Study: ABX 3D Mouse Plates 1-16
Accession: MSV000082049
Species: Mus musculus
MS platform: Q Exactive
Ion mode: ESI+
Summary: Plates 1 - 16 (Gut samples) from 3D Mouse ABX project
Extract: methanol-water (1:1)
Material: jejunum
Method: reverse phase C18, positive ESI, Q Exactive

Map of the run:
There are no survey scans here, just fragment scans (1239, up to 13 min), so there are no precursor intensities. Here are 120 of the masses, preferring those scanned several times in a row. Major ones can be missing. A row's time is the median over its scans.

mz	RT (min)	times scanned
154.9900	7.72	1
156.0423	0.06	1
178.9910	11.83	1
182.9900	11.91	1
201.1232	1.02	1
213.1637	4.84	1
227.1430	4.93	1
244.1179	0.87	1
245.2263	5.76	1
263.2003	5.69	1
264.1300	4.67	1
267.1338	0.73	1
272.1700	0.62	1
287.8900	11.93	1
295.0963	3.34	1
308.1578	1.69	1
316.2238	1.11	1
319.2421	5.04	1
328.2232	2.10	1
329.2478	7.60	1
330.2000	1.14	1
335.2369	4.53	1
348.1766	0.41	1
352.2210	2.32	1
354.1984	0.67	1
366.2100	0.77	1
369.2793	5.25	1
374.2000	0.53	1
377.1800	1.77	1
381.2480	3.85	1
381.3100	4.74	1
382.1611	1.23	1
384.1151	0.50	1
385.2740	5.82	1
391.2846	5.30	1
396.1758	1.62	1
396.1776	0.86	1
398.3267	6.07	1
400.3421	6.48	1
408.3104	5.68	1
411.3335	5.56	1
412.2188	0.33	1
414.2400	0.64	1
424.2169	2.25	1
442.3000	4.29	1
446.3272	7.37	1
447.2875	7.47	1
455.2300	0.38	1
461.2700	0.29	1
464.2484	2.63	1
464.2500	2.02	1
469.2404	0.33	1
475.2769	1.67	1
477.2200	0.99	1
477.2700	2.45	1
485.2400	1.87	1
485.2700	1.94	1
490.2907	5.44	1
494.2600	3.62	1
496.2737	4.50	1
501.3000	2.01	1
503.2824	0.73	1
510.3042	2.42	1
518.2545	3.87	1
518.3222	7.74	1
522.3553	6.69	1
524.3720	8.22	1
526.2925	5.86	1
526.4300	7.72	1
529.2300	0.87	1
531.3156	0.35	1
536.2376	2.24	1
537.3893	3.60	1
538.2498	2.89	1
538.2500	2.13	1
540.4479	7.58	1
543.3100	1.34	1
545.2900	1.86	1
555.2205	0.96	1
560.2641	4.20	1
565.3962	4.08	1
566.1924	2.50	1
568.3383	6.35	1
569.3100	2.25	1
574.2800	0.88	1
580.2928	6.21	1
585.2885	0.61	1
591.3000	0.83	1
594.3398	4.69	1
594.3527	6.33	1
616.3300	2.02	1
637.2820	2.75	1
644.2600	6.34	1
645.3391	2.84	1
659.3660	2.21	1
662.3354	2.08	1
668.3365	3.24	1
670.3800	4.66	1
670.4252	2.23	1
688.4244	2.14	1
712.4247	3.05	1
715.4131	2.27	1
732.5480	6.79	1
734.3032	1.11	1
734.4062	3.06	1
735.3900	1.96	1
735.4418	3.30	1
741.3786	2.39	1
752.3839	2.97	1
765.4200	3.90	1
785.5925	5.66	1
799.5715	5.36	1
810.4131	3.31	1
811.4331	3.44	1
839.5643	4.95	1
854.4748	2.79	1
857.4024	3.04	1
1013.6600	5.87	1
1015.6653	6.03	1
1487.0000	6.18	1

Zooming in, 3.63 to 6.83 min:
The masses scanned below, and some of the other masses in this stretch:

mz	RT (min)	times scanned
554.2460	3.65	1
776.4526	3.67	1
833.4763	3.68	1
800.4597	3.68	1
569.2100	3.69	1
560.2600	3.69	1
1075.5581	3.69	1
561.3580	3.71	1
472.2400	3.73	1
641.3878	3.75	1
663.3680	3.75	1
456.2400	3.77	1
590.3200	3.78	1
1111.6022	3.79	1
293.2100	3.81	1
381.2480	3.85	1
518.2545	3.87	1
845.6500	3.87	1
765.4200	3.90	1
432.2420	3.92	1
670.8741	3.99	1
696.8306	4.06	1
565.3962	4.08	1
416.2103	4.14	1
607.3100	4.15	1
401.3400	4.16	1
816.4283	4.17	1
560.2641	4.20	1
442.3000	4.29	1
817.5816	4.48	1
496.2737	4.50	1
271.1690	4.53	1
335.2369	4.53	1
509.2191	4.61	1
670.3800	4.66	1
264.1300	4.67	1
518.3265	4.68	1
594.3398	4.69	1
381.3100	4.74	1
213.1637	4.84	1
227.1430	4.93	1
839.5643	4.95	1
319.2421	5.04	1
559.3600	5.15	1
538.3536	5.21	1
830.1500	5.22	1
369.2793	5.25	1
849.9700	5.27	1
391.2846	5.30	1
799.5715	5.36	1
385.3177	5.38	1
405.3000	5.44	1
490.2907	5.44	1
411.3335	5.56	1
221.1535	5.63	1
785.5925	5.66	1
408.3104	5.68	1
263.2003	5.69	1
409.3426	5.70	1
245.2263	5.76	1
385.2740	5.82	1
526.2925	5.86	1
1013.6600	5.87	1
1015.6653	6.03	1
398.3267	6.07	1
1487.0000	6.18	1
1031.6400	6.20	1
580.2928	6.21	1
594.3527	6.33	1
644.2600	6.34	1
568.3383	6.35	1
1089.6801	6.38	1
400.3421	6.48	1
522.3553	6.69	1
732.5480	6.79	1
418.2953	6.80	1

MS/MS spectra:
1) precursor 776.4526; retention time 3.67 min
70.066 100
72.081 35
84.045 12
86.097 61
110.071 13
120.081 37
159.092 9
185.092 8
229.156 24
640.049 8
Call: C36H63N7NaO10+; most likely C36H63N7O10 as [M+Na]+. No structure assigned. This ion alone may not settle the call. Estimated probability 0.87.
Assigned peaks:
70.066 = C4H8N+
72.081 = C4H10N+
84.045 = C4H6NO+
86.097 = C5H12N+
110.071 = C5H8N3+
120.081 = C8H10N+
159.092 = C10H11N2+
185.092 = C8H13N2O3+
229.156 = C14H22NaO+

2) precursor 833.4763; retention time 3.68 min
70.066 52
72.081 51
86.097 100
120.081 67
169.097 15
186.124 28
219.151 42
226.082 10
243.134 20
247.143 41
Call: C40H65N8O11+; most likely C40H64N8O11 as [M+H]+. No structure assigned. A better scan would help confirm this. Estimated probability 0.84.
Assigned peaks:
70.066 = C4H8N+
72.081 = C4H10N+
86.097 = C5H12N+
120.081 = C8H10N+
169.097 = C8H13N2O2+
186.124 = C8H16N3O2+
226.082 = C9H12N3O4+
243.134 = C11H19N2O4+
247.143 = C12H17N5O+•

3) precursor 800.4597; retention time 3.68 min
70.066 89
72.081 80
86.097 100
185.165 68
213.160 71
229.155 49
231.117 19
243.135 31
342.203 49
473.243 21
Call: Small ions: 86.097 C5H12N+, 72.081 C4H10N+, 70.066 C4H8N+. Often a marker: 86.097 (leucine or isoleucine immonium), 70.066 (proline immonium); isomers are possible. No formula scored well. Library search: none.

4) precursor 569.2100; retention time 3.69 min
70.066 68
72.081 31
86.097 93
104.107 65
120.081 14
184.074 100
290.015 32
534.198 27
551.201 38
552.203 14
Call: Losses from the precursor: H2O to 551.201. Small ions: 120.081 C8H10N+, 104.107 C5H14NO+, 86.097 C5H12N+, 72.081 C4H10N+, 70.066 C4H8N+. Often a marker: 104.107 (choline), 70.066 (proline immonium); isomers are possible. Formula candidates: C24H33N4O12+ 0.15. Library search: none.

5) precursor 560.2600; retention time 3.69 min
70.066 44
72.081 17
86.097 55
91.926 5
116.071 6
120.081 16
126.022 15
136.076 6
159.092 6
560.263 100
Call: Small ions: 159.092 C10H11N2+, 136.076 C8H10NO+, 120.081 C8H10N+, 116.071 C5H10NO2+, 86.097 C5H12N+, 72.081 C4H10N+, 70.066 C4H8N+. Often a marker: 120.081 (phenylalanine immonium), 86.097 (leucine or isoleucine immonium), 70.066 (proline immonium); isomers are possible. No formula scored well. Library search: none.

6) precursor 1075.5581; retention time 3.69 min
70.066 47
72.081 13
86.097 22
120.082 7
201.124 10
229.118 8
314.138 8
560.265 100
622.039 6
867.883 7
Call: Small ions: 86.097 C5H12N+, 72.081 C4H10N+, 70.066 C4H8N+. Often a marker: 86.097 (leucine or isoleucine immonium), 70.066 (proline immonium); isomers are possible. No formula scored well. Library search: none.

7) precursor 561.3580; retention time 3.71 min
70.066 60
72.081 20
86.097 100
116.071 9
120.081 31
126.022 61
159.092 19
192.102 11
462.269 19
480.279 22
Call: Small ions: 159.092 C10H11N2+, 120.081 C8H10N+, 116.071 C5H10NO2+, 86.097 C5H12N+, 72.081 C4H10N+, 70.066 C4H8N+. Often a marker: 159.092 (tryptophan immonium), 120.081 (phenylalanine immonium), 86.097 (leucine or isoleucine immonium); isomers are possible. No formula scored well. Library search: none.

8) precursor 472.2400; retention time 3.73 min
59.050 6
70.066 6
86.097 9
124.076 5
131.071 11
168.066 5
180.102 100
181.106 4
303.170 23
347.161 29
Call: Tentative composition C20H34N5O8+. This ion alone may not settle the call. Estimated probability 0.53.
Assigned peaks:
59.050 = C3H7O+
70.066 = C4H8N+
86.097 = C5H12N+
124.076 = C7H10NO+
131.071 = C6H11O3+
168.066 = C8H10NO3+
180.102 = C10H14NO2+
303.170 = C17H23N2O3+ (C3H11N3O5 lost)
347.161 = C18H23N2O5+

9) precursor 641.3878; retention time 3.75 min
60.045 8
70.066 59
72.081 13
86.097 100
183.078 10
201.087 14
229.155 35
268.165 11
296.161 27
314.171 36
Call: Tentative composition C30H53N6O9+. Estimated probability 0.81.
Assigned peaks:
60.045 = C2H6NO+
70.066 = C4H8N+
72.081 = C4H10N+
86.097 = C5H12N+
183.078 = C8H11N2O3+
201.087 = C8H13N2O4+
229.155 = C11H21N2O3+
296.161 = C14H22N3O4+
314.171 = C14H24N3O5+

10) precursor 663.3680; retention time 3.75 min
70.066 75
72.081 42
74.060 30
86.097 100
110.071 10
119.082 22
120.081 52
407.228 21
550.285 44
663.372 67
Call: C30H52N6NaO9+; most likely C30H52N6O9 as [M+Na]+. No structure assigned. This ion alone may not settle the call. Estimated probability 0.75.
Assigned peaks:
70.066 = C4H8N+
72.081 = C4H10N+
74.060 = C3H8NO+
86.097 = C5H12N+
110.071 = C5H8N3+
119.082 = C4H11N2O2+
120.081 = C8H10N+
550.285 = C24H41N5NaO8+ (C6H11NO lost)
663.372 = C30H52N6NaO9+ precursor

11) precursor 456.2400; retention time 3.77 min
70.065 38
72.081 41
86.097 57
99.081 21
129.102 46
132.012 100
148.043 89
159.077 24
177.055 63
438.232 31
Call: C21H39NNaO6S+; most likely C21H39NO6S as [M+Na]+. No structure assigned. This ion alone may not settle the call. Estimated probability 0.75.
Assigned peaks:
70.065 = C4H8N+
72.081 = C4H10N+
86.097 = C5H12N+
99.081 = C6H11O+
132.012 = C4H6NO2S+
148.043 = C5H10NO2S+
177.055 = C10H9O3+

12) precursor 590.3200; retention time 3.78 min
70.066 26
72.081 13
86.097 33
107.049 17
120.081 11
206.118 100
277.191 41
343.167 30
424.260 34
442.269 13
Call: Small ions: 120.081 C8H10N+, 107.049 C7H7O+, 86.097 C5H12N+, 72.081 C4H10N+, 70.066 C4H8N+. Often a marker: 86.097 (leucine or isoleucine immonium), 70.066 (proline immonium); isomers are possible. No formula scored well. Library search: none.

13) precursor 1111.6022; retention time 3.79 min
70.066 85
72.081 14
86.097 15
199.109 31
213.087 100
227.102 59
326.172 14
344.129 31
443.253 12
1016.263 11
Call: Tentative composition C52H84N10NaO15+. This ion alone may not settle the call. Estimated probability 0.71.
Assigned peaks:
70.066 = C4H8N+
72.081 = C4H10N+
86.097 = C5H12N+
227.102 = C9H12N6Na+

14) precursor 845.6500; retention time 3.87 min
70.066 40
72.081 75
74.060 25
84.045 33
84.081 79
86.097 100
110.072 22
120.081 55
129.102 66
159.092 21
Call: Small ions: 159.092 C10H11N2+, 120.081 C8H10N+, 110.072 C5H8N3+, 86.097 C5H12N+, 84.081 C5H10N+, 84.045 C4H6NO+, 74.060 C3H8NO+, 72.081 C4H10N+, 70.066 C4H8N+. Often a marker: 159.092 (tryptophan immonium), 120.081 (phenylalanine immonium), 110.072 (histidine immonium); isomers are possible. No formula scored well. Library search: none.

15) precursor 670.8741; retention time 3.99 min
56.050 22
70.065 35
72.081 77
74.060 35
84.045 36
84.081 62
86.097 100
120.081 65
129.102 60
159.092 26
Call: Small ions: 159.092 C10H11N2+, 120.081 C8H10N+, 86.097 C5H12N+, 84.081 C5H10N+, 84.045 C4H6NO+, 74.060 C3H8NO+, 72.081 C4H10N+, 70.065 C4H8N+, 56.050 C3H6N+. Often a marker: 159.092 (tryptophan immonium), 120.081 (phenylalanine immonium), 86.097 (leucine or isoleucine immonium); isomers are possible. No formula scored well. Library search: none.

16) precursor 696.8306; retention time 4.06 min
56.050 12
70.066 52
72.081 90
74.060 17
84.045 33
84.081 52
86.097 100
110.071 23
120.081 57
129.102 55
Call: Small ions: 120.081 C8H10N+, 110.071 C5H8N3+, 86.097 C5H12N+, 84.081 C5H10N+, 84.045 C4H6NO+, 74.060 C3H8NO+, 72.081 C4H10N+, 70.066 C4H8N+, 56.050 C3H6N+. Often a marker: 120.081 (phenylalanine immonium), 110.071 (histidine immonium), 86.097 (leucine or isoleucine immonium); isomers are possible. No formula scored well. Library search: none.

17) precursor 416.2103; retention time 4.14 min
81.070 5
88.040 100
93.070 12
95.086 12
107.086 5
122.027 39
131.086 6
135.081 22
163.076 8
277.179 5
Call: Tentative composition C20H34NO6S+. Estimated probability 0.83.
Assigned peaks:
81.070 = C6H9+
88.040 = C3H6NO2+
93.070 = C7H9+
95.086 = C7H11+
107.086 = C8H11+
122.027 = C3H8NO2S+
131.086 = C10H11+
135.081 = C9H11O+
163.076 = C10H11O2+

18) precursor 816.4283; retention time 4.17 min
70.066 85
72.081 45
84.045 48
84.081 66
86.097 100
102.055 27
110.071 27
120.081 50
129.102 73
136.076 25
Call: Small ions: 136.076 C8H10NO+, 120.081 C8H10N+, 110.071 C5H8N3+, 102.055 C4H8NO2+, 86.097 C5H12N+, 84.081 C5H10N+, 84.045 C4H6NO+, 72.081 C4H10N+, 70.066 C4H8N+. Often a marker: 136.076 (tyrosine immonium), 120.081 (phenylalanine immonium), 110.071 (histidine immonium); isomers are possible. No formula scored well. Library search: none.

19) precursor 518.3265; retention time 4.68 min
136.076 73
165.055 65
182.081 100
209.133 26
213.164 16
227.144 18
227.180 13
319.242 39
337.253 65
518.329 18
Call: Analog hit: Tyr-CDCA | CC(CCC(=O)NC(Cc1ccc(O)cc1)C(=O)O)C1CCC2C3C(O)CC4CC(O)CCC4(C)C3CCC12C | [M+H-2H2O]+ | delta -2.0157 | -H2. That gives C33H44NO4+. Treat the relationship as a lead only.
Assigned peaks:
136.076 = C8H10NO+
165.055 = C9H9O3+
182.081 = C9H12NO3+
209.133 = C16H17+
213.164 = C16H21+
227.144 = C16H19O+
227.180 = C17H23+
319.242 = C24H31+ (C9H13NO4 lost)
337.253 = C24H33O+ (C9H11NO3 lost)
518.329 = C33H44NO4+ precursor

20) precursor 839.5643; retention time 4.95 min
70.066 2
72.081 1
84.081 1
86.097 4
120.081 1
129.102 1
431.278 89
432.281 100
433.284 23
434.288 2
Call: Ion formula C48H80NaO10+; adduct and structure open. Estimated probability 0.99.
Assigned peaks:
431.278 = C24H40NaO5+
432.281 = C33H36+•

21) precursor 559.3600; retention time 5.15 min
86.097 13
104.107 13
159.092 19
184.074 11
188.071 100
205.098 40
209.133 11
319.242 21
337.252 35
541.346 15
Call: Small ions: 159.092 C10H11N2+, 104.107 C5H14NO+, 86.097 C5H12N+. Often a marker: 159.092 (tryptophan immonium); isomers are possible. Formula candidates: C29H47N6O5+ 0.21. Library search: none.

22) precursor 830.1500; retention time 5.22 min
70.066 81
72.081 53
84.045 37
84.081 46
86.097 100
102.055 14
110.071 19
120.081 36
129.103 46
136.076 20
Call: Small ions: 136.076 C8H10NO+, 120.081 C8H10N+, 110.071 C5H8N3+, 102.055 C4H8NO2+, 86.097 C5H12N+, 84.081 C5H10N+, 84.045 C4H6NO+, 72.081 C4H10N+, 70.066 C4H8N+. Often a marker: 136.076 (tyrosine immonium), 120.081 (phenylalanine immonium), 110.071 (histidine immonium); isomers are possible. No formula scored well. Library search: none.

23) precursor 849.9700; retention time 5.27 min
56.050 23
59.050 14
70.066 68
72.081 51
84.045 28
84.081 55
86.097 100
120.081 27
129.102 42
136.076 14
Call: Small ions: 136.076 C8H10NO+, 120.081 C8H10N+, 86.097 C5H12N+, 84.081 C5H10N+, 84.045 C4H6NO+, 72.081 C4H10N+, 70.066 C4H8N+, 59.050 C3H7O+, 56.050 C3H6N+. Often a marker: 120.081 (phenylalanine immonium), 86.097 (leucine or isoleucine immonium), 84.081 (lysine or pipecolate immonium); isomers are possible. No formula scored well. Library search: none.

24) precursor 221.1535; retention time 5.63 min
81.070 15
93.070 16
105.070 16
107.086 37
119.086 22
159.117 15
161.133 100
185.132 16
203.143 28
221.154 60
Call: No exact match. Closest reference: Walleminone, C=C1CC(O)C(O)C(C)C(=O)CC2C1CC2(C)C ([M+H-H2O]+ 235.1693), shifted by -14.0157 (-CH2). Ion formula C14H21O2+. The scaffold is a hypothesis.
Assigned peaks:
81.070 = C6H9+ (C8H12O2 lost)
93.070 = C7H9+ (C7H12O2 lost)
105.070 = C8H9+ (C6H12O2 lost)
107.086 = C8H11+ (C6H10O2 lost)
119.086 = C9H11+ (C5H10O2 lost)
159.117 = C12H15+ (C2H6O2 lost)
161.133 = C12H17+ (C2H4O2 lost)
185.132 = C14H17+ (2 H2O lost)
203.143 = C14H19O+ (H2O lost)
221.154 = C14H21O2+ precursor

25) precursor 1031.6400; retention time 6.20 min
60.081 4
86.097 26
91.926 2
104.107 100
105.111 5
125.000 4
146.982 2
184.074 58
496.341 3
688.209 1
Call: Small ions: 104.107 C5H14NO+, 86.097 C5H12N+. Often a marker: 104.107 (choline); isomers are possible. No formula scored well. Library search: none.

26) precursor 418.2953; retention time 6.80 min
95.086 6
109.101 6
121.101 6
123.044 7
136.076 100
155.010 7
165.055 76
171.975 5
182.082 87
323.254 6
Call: C25H40NO4+; most likely C25H39NO4 as [M+H]+. No structure assigned. Estimated probability 0.95. Class: Carboxylic acids and derivatives.
Assigned peaks:
95.086 = C7H11+
109.101 = C8H13+
121.101 = C9H13+
123.044 = C7H7O2+
136.076 = C8H10NO+
165.055 = C9H9O3+
182.082 = C9H12NO3+

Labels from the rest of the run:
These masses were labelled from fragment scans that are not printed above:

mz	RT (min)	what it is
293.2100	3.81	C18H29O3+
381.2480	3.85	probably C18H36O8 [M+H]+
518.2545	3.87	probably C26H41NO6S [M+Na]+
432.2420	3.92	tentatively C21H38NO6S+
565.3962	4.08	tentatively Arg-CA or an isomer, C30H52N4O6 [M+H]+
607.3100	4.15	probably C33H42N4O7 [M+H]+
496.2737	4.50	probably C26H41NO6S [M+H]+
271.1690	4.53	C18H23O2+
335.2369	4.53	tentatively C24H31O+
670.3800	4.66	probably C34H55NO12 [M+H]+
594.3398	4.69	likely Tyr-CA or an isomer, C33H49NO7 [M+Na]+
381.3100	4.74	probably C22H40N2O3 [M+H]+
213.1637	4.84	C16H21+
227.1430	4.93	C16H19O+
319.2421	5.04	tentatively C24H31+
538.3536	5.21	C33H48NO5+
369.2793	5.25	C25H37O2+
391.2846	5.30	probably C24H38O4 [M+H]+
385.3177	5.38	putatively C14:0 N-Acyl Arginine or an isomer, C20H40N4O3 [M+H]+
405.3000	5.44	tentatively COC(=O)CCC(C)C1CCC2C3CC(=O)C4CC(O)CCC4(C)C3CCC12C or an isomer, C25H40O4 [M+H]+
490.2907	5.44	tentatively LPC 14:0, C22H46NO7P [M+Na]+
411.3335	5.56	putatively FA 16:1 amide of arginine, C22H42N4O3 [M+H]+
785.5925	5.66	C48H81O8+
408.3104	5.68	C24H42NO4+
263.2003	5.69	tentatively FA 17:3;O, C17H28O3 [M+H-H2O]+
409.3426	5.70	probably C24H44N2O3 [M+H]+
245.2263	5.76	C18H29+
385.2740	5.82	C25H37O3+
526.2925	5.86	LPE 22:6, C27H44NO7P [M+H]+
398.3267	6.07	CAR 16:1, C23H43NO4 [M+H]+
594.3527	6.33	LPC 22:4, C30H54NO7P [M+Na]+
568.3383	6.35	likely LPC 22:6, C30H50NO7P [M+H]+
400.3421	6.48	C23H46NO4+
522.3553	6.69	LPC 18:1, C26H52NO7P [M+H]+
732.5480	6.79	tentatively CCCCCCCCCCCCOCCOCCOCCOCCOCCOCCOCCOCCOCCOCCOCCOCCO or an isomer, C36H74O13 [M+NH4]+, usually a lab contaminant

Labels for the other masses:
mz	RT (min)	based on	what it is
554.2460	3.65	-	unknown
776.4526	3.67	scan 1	probably C36H63N7O10 [M+Na]+
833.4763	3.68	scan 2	probably C40H64N8O11 [M+H]+
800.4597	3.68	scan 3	unknown
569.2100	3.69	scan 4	unknown
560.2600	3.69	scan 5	unknown
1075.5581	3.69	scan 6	unknown
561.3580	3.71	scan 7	unknown
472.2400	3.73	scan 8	tentatively C20H34N5O8+
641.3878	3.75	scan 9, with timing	probably [M+H]+ of the molecule that gives 663.3680 (C30H52N6O9)
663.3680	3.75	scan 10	probably C30H52N6O9 [M+Na]+
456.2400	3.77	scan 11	probably C21H39NO6S [M+Na]+
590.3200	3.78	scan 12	unknown
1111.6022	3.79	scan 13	tentatively C52H84N10NaO15+
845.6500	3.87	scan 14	unknown
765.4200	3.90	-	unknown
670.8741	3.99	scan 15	unknown
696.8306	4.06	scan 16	unknown
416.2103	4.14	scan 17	tentatively C20H34NO6S+
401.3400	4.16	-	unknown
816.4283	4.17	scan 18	unknown
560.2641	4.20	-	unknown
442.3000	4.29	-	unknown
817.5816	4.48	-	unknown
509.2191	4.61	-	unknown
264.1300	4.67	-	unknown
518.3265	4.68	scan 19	C33H44NO4+
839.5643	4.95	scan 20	C48H80NaO10+
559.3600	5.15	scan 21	unknown
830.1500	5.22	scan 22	unknown
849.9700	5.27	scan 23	unknown
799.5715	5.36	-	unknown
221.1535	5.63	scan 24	C14H21O2+
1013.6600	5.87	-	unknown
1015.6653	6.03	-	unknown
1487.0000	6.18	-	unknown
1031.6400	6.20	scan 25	unknown
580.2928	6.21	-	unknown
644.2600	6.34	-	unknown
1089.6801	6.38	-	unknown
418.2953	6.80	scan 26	probably C25H39NO4 [M+H]+

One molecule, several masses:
- At 3.75 min, 2 masses probably come from one molecule, C30H52N6O9: 663.3680 [M+Na]+ and 641.3878 [M+H]+.